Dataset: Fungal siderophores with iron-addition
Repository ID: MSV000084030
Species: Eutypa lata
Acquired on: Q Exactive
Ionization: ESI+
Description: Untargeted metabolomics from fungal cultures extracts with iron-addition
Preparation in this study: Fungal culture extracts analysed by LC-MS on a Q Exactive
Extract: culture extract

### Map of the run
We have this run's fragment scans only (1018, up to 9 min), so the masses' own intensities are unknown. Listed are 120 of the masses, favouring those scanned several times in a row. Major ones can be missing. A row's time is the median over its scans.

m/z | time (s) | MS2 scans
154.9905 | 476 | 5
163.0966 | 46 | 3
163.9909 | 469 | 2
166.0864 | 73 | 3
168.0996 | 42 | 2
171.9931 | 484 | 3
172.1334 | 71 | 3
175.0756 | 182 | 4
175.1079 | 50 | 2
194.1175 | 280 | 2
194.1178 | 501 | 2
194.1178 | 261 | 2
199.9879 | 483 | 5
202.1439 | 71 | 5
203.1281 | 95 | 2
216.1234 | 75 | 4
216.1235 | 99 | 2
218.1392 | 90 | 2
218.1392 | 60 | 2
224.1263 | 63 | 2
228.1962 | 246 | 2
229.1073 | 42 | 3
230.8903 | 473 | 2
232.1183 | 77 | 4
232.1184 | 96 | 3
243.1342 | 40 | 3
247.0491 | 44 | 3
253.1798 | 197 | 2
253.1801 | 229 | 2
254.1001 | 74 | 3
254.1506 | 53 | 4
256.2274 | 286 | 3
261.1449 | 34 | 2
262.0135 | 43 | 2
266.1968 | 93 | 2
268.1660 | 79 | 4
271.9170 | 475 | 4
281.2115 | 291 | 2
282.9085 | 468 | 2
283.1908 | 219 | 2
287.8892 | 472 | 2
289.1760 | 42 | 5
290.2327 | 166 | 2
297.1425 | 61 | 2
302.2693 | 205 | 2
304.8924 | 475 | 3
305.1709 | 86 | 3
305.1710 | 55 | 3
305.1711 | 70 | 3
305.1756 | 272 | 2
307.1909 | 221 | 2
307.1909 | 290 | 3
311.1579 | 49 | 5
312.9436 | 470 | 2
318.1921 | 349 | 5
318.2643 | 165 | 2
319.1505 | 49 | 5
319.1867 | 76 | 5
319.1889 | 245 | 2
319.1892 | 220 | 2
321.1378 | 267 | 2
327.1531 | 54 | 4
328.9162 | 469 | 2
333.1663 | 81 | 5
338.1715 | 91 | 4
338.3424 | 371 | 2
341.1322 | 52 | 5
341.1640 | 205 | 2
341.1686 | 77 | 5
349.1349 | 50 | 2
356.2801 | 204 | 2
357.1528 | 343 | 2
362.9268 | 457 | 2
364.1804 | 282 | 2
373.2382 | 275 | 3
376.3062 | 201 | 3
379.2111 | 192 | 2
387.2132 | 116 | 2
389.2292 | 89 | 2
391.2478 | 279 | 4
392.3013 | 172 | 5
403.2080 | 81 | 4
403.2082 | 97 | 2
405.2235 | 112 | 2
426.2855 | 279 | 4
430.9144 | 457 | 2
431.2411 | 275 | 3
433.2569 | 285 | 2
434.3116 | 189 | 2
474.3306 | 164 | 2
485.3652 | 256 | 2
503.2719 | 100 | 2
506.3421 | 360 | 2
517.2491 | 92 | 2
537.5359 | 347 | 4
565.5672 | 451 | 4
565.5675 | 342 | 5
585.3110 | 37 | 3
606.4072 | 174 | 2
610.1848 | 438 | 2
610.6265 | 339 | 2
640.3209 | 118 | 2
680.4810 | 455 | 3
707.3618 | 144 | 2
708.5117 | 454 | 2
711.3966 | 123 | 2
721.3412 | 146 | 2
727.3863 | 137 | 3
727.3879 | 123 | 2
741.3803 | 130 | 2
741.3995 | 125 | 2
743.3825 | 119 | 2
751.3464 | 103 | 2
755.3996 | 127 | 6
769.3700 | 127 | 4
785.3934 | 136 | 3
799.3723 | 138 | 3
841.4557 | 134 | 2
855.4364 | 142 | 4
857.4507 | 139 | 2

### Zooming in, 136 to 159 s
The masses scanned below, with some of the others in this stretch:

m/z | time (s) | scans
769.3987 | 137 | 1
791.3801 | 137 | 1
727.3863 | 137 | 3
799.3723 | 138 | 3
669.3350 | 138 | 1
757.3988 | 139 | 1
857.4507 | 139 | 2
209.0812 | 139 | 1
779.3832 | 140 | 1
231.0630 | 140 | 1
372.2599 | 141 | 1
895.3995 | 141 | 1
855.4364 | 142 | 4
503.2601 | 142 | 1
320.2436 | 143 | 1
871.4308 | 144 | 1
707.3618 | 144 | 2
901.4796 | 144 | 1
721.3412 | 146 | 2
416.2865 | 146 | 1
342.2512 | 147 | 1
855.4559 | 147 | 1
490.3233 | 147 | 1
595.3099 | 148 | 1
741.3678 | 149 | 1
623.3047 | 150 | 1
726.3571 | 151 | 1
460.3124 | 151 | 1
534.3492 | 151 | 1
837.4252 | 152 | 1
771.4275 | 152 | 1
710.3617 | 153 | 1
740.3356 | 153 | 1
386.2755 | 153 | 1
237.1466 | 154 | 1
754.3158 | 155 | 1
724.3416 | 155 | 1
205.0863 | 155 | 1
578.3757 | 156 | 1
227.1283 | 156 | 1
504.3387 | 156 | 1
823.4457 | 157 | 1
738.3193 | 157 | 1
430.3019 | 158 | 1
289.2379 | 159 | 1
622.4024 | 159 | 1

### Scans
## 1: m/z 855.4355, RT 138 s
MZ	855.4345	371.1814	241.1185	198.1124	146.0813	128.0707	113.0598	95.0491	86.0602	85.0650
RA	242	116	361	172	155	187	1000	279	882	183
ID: Tentative composition C39H63N6O15+.
Peak formulas, by exact mass:
855.4345: precursor
371.1814: C17H27N2O7+
241.1185: C11H17N2O4+
198.1124: C10H16NO3+
146.0813: C6H12NO3+
128.0707: C6H10NO2+
113.0598: C6H9O2+
95.0491: C6H7O+
86.0602: C4H8NO+
85.0650: C5H9O+

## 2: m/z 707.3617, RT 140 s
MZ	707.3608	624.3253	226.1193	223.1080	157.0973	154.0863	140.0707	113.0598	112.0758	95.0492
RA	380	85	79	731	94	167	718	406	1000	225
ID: By mass alone: 157.0973 C7H13N2O2+, 154.0863 C8H12NO2+, 140.0707 C7H10NO2+, 113.0598 C6H9O2+, 112.0758 C6H10NO+, 95.0492 C6H7O+. Candidate ion formulas, none certain: C32H55N2O15+, score 0.22.

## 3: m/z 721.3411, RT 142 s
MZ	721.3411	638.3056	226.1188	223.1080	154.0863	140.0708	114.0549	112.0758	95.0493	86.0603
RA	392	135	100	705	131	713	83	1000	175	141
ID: By mass alone: 154.0863 C8H12NO2+, 140.0708 C7H10NO2+, 114.0549 C5H8NO2+, 112.0758 C6H10NO+, 95.0493 C6H7O+, 86.0603 C4H8NO+.

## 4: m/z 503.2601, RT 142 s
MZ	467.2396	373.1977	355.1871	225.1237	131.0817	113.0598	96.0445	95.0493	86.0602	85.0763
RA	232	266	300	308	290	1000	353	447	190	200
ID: Tentative composition C23H39N2O10+.
Peak formulas, by exact mass:
467.2396: C23H35N2O8+ (loss of 2 H2O)
373.1977: C17H29N2O7+ (loss of C6H10O3)
355.1871: C17H27N2O6+ (loss of C6H12O4)
225.1237: C11H17N2O3+
131.0817: C5H11N2O2+
113.0598: C6H9O2+
96.0445: C5H6NO+
95.0493: C6H7O+
86.0602: C4H8NO+
85.0763: C4H9N2+

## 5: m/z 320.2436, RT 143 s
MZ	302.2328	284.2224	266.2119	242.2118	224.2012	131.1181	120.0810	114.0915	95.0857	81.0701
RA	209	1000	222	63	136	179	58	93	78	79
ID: A weak lead: Cer 16:0;O4, C16H33NO5, [M+H]+.
Peak formulas, by exact mass:
302.2328: C16H32NO4+ (loss of H2O)
284.2224: C16H30NO3+ (loss of 2 H2O)
266.2119: C16H28NO2+ (loss of 3 H2O)
242.2118: C14H28NO2+ (loss of C2H6O3)
224.2012: C14H26NO+
120.0810: C8H10N+
114.0915: C6H12NO+
95.0857: C7H11+
81.0701: C6H9+

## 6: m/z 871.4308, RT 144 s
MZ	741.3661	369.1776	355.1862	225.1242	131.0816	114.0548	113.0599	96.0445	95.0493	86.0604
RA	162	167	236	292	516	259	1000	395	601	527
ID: By mass alone: 131.0816 C5H11N2O2+, 114.0548 C5H8NO2+, 113.0599 C6H9O2+, 96.0445 C5H6NO+, 95.0493 C6H7O+, 86.0604 C4H8NO+.

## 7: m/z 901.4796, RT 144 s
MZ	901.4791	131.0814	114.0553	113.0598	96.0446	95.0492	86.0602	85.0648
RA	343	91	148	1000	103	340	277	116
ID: Tentative composition C45H73O18+.
Peak formulas, by exact mass:
901.4791: precursor
113.0598: C6H9O2+
95.0492: C6H7O+
85.0648: C5H9O+

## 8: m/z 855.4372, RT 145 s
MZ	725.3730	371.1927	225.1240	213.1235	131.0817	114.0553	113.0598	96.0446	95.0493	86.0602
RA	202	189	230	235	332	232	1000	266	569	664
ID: Tentative composition C39H63N6O15+.
Peak formulas, by exact mass:
225.1240: C11H17N2O3+
213.1235: C10H17N2O3+
131.0817: C5H11N2O2+
114.0553: C5H8NO2+
113.0598: C6H9O2+
96.0446: C5H6NO+
95.0493: C6H7O+
86.0602: C4H8NO+

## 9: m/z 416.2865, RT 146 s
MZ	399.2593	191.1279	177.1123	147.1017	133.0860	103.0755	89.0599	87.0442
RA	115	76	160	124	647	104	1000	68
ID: Ion C18H42NO9+, likely [M+NH4]+ of C18H38O9; structure open. Likely class: Organooxygen compounds.
Chance of each structure for C18H38O9 [M+NH4]+:
CC(O)COC(C)COCCOCCOCCOCCOCCOCCO (in silico) 13%
COCCOCCOCCOCCOCCOCCOCCOCCCO 5%
COCCOCCOCCOCCOCCOCCOCCOCCOC 5%
CC(CO)OCC(C)OCCOCCOCCOCCOCCOCCO (in silico) 3%
none of these 74%
Peak formulas, by exact mass:
399.2593: C18H39O9+ (loss of NH3)
191.1279: C9H19O4+
177.1123: C8H17O4+
147.1017: C7H15O3+
133.0860: C6H13O3+
103.0755: C5H11O2+
89.0599: C4H9O2+
87.0442: C4H7O2+

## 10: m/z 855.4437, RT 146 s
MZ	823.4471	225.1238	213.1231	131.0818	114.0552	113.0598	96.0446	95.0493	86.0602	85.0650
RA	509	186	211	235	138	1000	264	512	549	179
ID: By mass alone: 131.0818 C5H11N2O2+, 114.0552 C5H8NO2+, 113.0598 C6H9O2+, 96.0446 C5H6NO+, 95.0493 C6H7O+, 86.0602 C4H8NO+, 85.0650 C5H9O+.

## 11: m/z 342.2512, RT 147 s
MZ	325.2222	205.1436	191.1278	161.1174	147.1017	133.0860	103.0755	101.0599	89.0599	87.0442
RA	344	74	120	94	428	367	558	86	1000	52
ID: Ion C15H36NO7+, likely [M+NH4]+ of C15H32O7; structure open.
Peak formulas, by exact mass:
325.2222: C15H33O7+ (loss of NH3)
161.1174: C8H17O3+
147.1017: C7H15O3+
133.0860: C6H13O3+
103.0755: C5H11O2+
101.0599: C5H9O2+
89.0599: C4H9O2+
87.0442: C4H7O2+

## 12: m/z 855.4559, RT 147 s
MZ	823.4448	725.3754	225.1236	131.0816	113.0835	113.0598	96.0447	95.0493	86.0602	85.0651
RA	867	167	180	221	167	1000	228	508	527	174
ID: By mass alone: 131.0816 C5H11N2O2+, 113.0598 C6H9O2+, 96.0447 C5H6NO+, 95.0493 C6H7O+, 86.0602 C4H8NO+, 85.0651 C5H9O+.

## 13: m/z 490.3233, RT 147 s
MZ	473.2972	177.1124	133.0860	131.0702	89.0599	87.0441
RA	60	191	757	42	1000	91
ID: [M+NH4]+ of C21H44O11, probably COCCOCCOCCOCCOCCOCCOCCOCCOCCOCCO.
Chance of each structure for C21H44O11 [M+NH4]+:
COCCOCCOCCOCCOCCOCCOCCOCCOCCOCCO 71%
none of these 29%
Peak formulas, by exact mass:
473.2972: C21H45O11+ (loss of NH3)
177.1124: C8H17O4+
133.0860: C6H13O3+
131.0702: C6H11O3+
89.0599: C4H9O2+
87.0441: C4H7O2+

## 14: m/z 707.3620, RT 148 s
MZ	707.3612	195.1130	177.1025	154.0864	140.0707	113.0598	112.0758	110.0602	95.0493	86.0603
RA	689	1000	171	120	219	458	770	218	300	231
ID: By mass alone: 154.0864 C8H12NO2+, 140.0707 C7H10NO2+, 113.0598 C6H9O2+, 112.0758 C6H10NO+, 110.0602 C6H8NO+, 95.0493 C6H7O+, 86.0603 C4H8NO+. Candidate ion formulas, none certain: C32H55N2O15+, score 0.31.

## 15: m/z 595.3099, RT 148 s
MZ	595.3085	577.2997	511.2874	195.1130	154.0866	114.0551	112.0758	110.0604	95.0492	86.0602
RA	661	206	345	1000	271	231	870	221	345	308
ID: Neutral losses: H2O to 577.2997. By mass alone: 154.0866 C8H12NO2+, 114.0551 C5H8NO2+, 112.0758 C6H10NO+, 110.0604 C6H8NO+, 95.0492 C6H7O+, 86.0602 C4H8NO+.

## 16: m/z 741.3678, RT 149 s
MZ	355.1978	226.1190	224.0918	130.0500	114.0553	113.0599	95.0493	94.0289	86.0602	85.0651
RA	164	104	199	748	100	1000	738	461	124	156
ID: Ion C33H53N6O13+, likely [M+H]+ of C33H52N6O13; structure open. Likely class: Carboxylic acids and derivatives.
Peak formulas, by exact mass:
226.1190: C10H16N3O3+
224.0918: C11H14NO4+
130.0500: C5H8NO3+
114.0553: C5H8NO2+
113.0599: C6H9O2+
95.0493: C6H7O+
94.0289: C5H4NO+
86.0602: C4H8NO+
85.0651: C5H9O+

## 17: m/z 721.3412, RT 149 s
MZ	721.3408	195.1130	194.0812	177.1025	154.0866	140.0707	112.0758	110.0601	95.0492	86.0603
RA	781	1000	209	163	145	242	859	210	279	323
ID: By mass alone: 154.0866 C8H12NO2+, 140.0707 C7H10NO2+, 112.0758 C6H10NO+, 110.0601 C6H8NO+, 95.0492 C6H7O+, 86.0603 C4H8NO+. Candidate ion formulas, none certain: C32H53N2O16+, score 0.17.

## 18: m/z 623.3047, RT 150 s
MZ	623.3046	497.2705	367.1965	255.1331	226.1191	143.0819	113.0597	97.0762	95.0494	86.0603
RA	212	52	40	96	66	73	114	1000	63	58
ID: By mass alone: 143.0819 C6H11N2O2+, 113.0597 C6H9O2+, 97.0762 C5H9N2+, 95.0494 C6H7O+, 86.0603 C4H8NO+.

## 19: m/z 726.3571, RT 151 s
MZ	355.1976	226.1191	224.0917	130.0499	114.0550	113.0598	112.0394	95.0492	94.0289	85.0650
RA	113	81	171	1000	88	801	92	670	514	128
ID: Tentative composition C33H52N5O13+.
Peak formulas, by exact mass:
226.1191: C10H16N3O3+
224.0917: C11H14NO4+
130.0499: C5H8NO3+
114.0550: C5H8NO2+
113.0598: C6H9O2+
112.0394: C5H6NO2+
95.0492: C6H7O+
94.0289: C5H4NO+
85.0650: C5H9O+

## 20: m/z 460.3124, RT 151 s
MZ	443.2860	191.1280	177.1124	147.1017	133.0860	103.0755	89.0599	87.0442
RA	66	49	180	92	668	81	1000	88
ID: Ion C20H46NO10+, likely [M+NH4]+ of C20H42O10; structure open. Likely class: Organooxygen compounds.
Chance of each structure for C20H42O10 [M+NH4]+:
CC(O)COC(C)COCCOCCOCCOCCOCCOCCOCCO (in silico) 9%
CC(CO)OCC(C)OCCOCCOCCOCCOCCOCCOCCO (in silico) 6%
none of these 85%
Peak formulas, by exact mass:
443.2860: C20H43O10+ (loss of NH3)
191.1280: C9H19O4+
177.1124: C8H17O4+
147.1017: C7H15O3+
133.0860: C6H13O3+
103.0755: C5H11O2+
89.0599: C4H9O2+
87.0442: C4H7O2+

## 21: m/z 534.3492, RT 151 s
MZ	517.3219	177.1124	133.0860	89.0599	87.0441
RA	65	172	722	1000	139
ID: Ion C23H52NO12+, likely [M+NH4]+ of C23H48O12; structure open.
Peak formulas, by exact mass:
517.3219: C23H49O12+ (loss of NH3)
177.1124: C8H17O4+
133.0860: C6H13O3+
89.0599: C4H9O2+
87.0441: C4H7O2+

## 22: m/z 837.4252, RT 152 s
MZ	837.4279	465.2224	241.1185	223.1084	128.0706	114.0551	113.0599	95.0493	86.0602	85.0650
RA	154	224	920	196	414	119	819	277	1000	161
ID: By mass alone: 128.0706 C6H10NO2+, 114.0551 C5H8NO2+, 113.0599 C6H9O2+, 95.0493 C6H7O+, 86.0602 C4H8NO+, 85.0650 C5H9O+.

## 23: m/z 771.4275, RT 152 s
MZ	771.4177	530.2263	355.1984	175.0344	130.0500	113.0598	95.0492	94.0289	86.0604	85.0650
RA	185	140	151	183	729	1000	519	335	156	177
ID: By mass alone: 130.0500 C5H8NO3+, 113.0598 C6H9O2+, 95.0492 C6H7O+, 94.0289 C5H4NO+, 86.0604 C4H8NO+, 85.0650 C5H9O+.

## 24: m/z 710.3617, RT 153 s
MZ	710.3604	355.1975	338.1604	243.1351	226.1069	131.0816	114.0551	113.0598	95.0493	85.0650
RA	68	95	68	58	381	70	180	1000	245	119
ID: Tentative composition C33H52N5O12+. Likely class: Carboxylic acids and derivatives.
Peak formulas, by exact mass:
710.3604: precursor
243.1351: C11H19N2O4+
226.1069: C11H16NO4+
131.0816: C5H11N2O2+
114.0551: C5H8NO2+
113.0598: C6H9O2+
95.0493: C6H7O+
85.0650: C5H9O+

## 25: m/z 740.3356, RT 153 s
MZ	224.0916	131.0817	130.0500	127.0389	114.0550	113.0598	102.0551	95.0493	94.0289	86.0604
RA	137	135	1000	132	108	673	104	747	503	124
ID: By mass alone: 131.0817 C5H11N2O2+, 130.0500 C5H8NO3+, 127.0389 C6H7O3+, 114.0550 C5H8NO2+, 113.0598 C6H9O2+, 102.0551 C4H8NO2+, 95.0493 C6H7O+, 94.0289 C5H4NO+, 86.0604 C4H8NO+. Candidate ion formulas, none certain: C33H50N5O14+, score 0.36; C45H46N3O7+, score 0.23.

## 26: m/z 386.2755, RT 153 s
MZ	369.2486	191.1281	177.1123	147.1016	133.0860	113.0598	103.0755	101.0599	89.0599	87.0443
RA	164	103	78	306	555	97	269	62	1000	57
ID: Ion C17H40NO8+, likely [M+NH4]+ of C17H36O8; structure open.
Peak formulas, by exact mass:
369.2486: C17H37O8+ (loss of NH3)
191.1281: C9H19O4+
177.1123: C8H17O4+
147.1016: C7H15O3+
133.0860: C6H13O3+
113.0598: C6H9O2+
103.0755: C5H11O2+
101.0599: C5H9O2+
89.0599: C4H9O2+
87.0443: C4H7O2+

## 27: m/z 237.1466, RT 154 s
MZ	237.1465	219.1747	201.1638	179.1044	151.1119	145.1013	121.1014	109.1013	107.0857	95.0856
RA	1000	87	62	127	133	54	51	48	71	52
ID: Tentative composition C12H22NaO3+. This spectrum alone may not be enough to confirm it.
Peak formulas, by exact mass:
237.1465: precursor
179.1044: C9H16NaO2+ (loss of C3H6O)
151.1119: C10H15O+
145.1013: C11H13+
121.1014: C9H13+
109.1013: C8H13+ (loss of C4H9NaO3)
107.0857: C8H11+
95.0856: C7H11+ (loss of C5H11NaO3)

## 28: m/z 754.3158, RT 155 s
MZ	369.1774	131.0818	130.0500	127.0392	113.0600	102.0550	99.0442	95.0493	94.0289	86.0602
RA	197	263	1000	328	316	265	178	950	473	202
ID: By mass alone: 131.0818 C5H11N2O2+, 130.0500 C5H8NO3+, 127.0392 C6H7O3+, 113.0600 C6H9O2+, 102.0550 C4H8NO2+, 99.0442 C5H7O2+, 95.0493 C6H7O+, 94.0289 C5H4NO+, 86.0602 C4H8NO+. Candidate ion formulas, none certain: C33H48N5O15+, score 0.15.

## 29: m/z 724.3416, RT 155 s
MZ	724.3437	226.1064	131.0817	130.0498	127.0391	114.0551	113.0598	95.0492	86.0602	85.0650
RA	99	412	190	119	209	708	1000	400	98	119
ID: By mass alone: 131.0817 C5H11N2O2+, 130.0498 C5H8NO3+, 127.0391 C6H7O3+, 114.0551 C5H8NO2+, 113.0598 C6H9O2+, 95.0492 C6H7O+, 86.0602 C4H8NO+, 85.0650 C5H9O+. Candidate ion formulas, none certain: C33H50N5O13+, score 0.10.

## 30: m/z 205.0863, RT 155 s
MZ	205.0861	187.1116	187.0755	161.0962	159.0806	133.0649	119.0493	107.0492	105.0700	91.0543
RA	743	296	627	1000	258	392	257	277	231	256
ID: Ion formula C12H13O3+; adduct and structure open.
Peak formulas, by exact mass:
205.0861: precursor
187.0755: C12H11O2+ (loss of H2O)
161.0962: C11H13O+ (loss of CO2)
159.0806: C11H11O+ (loss of CH2O2)
133.0649: C9H9O+ (loss of C3H4O2)
119.0493: C8H7O+ (loss of C4H6O2)
107.0492: C7H7O+ (loss of C5H6O2)
105.0700: C8H9+ (loss of C4H4O3)
91.0543: C7H7+ (loss of C5H6O3)

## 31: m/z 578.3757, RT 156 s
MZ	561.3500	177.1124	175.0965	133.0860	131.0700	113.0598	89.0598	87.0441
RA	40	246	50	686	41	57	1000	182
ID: Ion C25H56NO13+, likely [M+NH4]+ of C25H52O13; structure open.
Peak formulas, by exact mass:
561.3500: C25H53O13+ (loss of NH3)
177.1124: C8H17O4+
175.0965: C8H15O4+
133.0860: C6H13O3+
131.0700: C6H11O3+
113.0598: C6H9O2+
89.0598: C4H9O2+
87.0441: C4H7O2+

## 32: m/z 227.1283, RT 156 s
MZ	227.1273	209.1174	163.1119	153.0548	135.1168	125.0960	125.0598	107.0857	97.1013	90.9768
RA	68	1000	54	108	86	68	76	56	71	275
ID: Ion C12H19O4+, likely [M+H]+ of C12H18O4; structure open.
Peak formulas, by exact mass:
227.1273: precursor
209.1174: C12H17O3+ (loss of H2O)
163.1119: C11H15O+ (loss of CH2O2 + H2O)
153.0548: C8H9O3+ (loss of C4H10O)
135.1168: C10H15+ (loss of C2H4O4)
125.0960: C8H13O+ (loss of C4H6O3)
125.0598: C7H9O2+ (loss of C5H10O2)
107.0857: C8H11+ (loss of C4H8O4)
97.1013: C7H13+ (loss of C5H6O4)

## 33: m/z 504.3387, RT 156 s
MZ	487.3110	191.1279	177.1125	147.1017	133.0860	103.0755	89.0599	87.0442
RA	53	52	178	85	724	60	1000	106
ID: Tentatively CCOCCOCCOCCOCCOCCOCCOCCOCCOCCOCCO (C22H46O11, [M+NH4]+).
Chance of each structure for C22H46O11 [M+NH4]+:
CCOCCOCCOCCOCCOCCOCCOCCOCCOCCOCCO 62%
OCCOCCOCCOCCOCCCCOCCOCCOCCOCCOCCO 3%
none of these 35%
Peak formulas, by exact mass:
487.3110: C22H47O11+ (loss of NH3)
191.1279: C9H19O4+
177.1125: C8H17O4+
147.1017: C7H15O3+
133.0860: C6H13O3+
103.0755: C5H11O2+
89.0599: C4H9O2+
87.0442: C4H7O2+

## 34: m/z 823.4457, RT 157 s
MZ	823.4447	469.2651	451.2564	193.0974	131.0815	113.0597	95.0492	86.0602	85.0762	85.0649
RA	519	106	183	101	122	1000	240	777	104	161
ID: By mass alone: 131.0815 C5H11N2O2+, 113.0597 C6H9O2+, 95.0492 C6H7O+, 86.0602 C4H8NO+, 85.0762 C4H9N2+, 85.0649 C5H9O+.

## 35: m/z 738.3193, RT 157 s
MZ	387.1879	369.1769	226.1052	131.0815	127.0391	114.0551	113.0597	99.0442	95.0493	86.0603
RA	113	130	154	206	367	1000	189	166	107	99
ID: By mass alone: 131.0815 C5H11N2O2+, 127.0391 C6H7O3+, 114.0551 C5H8NO2+, 113.0597 C6H9O2+, 99.0442 C5H7O2+, 95.0493 C6H7O+, 86.0603 C4H8NO+.

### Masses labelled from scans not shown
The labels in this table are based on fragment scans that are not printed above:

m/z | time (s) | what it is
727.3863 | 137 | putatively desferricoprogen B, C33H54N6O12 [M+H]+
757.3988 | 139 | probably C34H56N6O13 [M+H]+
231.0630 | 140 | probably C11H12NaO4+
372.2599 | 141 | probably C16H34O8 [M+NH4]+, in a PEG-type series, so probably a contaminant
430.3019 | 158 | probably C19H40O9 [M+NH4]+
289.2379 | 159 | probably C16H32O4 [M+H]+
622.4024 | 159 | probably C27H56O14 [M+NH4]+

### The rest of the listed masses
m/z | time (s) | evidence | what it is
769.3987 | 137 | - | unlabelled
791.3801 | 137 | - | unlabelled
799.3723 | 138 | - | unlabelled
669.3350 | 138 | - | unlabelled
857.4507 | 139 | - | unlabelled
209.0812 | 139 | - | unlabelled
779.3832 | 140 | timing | probably [M+Na]+ of the molecule that gives 757.3988 (C34H56N6O13)
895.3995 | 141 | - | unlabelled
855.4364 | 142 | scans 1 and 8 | tentatively C39H63N6O15+
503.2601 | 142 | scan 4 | tentatively C23H39N2O10+
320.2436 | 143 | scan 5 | tentatively Cer 16:0;O4, C16H33NO5 [M+H]+
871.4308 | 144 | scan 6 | unlabelled
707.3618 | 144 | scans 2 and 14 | unlabelled
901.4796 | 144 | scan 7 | tentatively C45H73O18+
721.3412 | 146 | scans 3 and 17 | unlabelled
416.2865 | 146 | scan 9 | probably C18H38O9 [M+NH4]+, in a PEG-type series, so probably a contaminant
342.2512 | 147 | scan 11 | probably C15H32O7 [M+NH4]+
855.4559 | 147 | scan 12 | unlabelled
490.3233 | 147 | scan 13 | likely COCCOCCOCCOCCOCCOCCOCCOCCOCCOCCO, C21H44O11 [M+NH4]+, usually a lab contaminant
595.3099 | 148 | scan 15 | unlabelled
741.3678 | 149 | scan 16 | probably C33H52N6O13 [M+H]+
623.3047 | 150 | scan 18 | unlabelled
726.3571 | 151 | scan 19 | tentatively C33H52N5O13+
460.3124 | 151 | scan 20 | probably C20H42O10 [M+NH4]+, in a PEG-type series, so probably a contaminant
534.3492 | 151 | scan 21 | probably C23H48O12 [M+NH4]+
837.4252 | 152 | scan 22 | unlabelled
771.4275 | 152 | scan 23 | unlabelled
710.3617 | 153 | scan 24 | tentatively C33H52N5O12+
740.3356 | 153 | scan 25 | unlabelled
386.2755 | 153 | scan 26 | probably C17H36O8 [M+NH4]+
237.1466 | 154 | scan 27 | tentatively C12H22NaO3+
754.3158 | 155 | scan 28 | unlabelled
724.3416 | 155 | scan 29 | unlabelled
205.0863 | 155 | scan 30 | C12H13O3+
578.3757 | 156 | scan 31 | probably C25H52O13 [M+NH4]+
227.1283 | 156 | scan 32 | probably C12H18O4 [M+H]+
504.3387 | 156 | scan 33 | tentatively CCOCCOCCOCCOCCOCCOCCOCCOCCOCCOCCO, C22H46O11 [M+NH4]+, usually a lab contaminant
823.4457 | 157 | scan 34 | unlabelled
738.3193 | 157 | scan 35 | unlabelled

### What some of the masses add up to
- At 139 s, 2 masses probably come from one molecule, C34H56N6O13: 757.3988 [M+H]+ and 779.3832 [M+Na]+.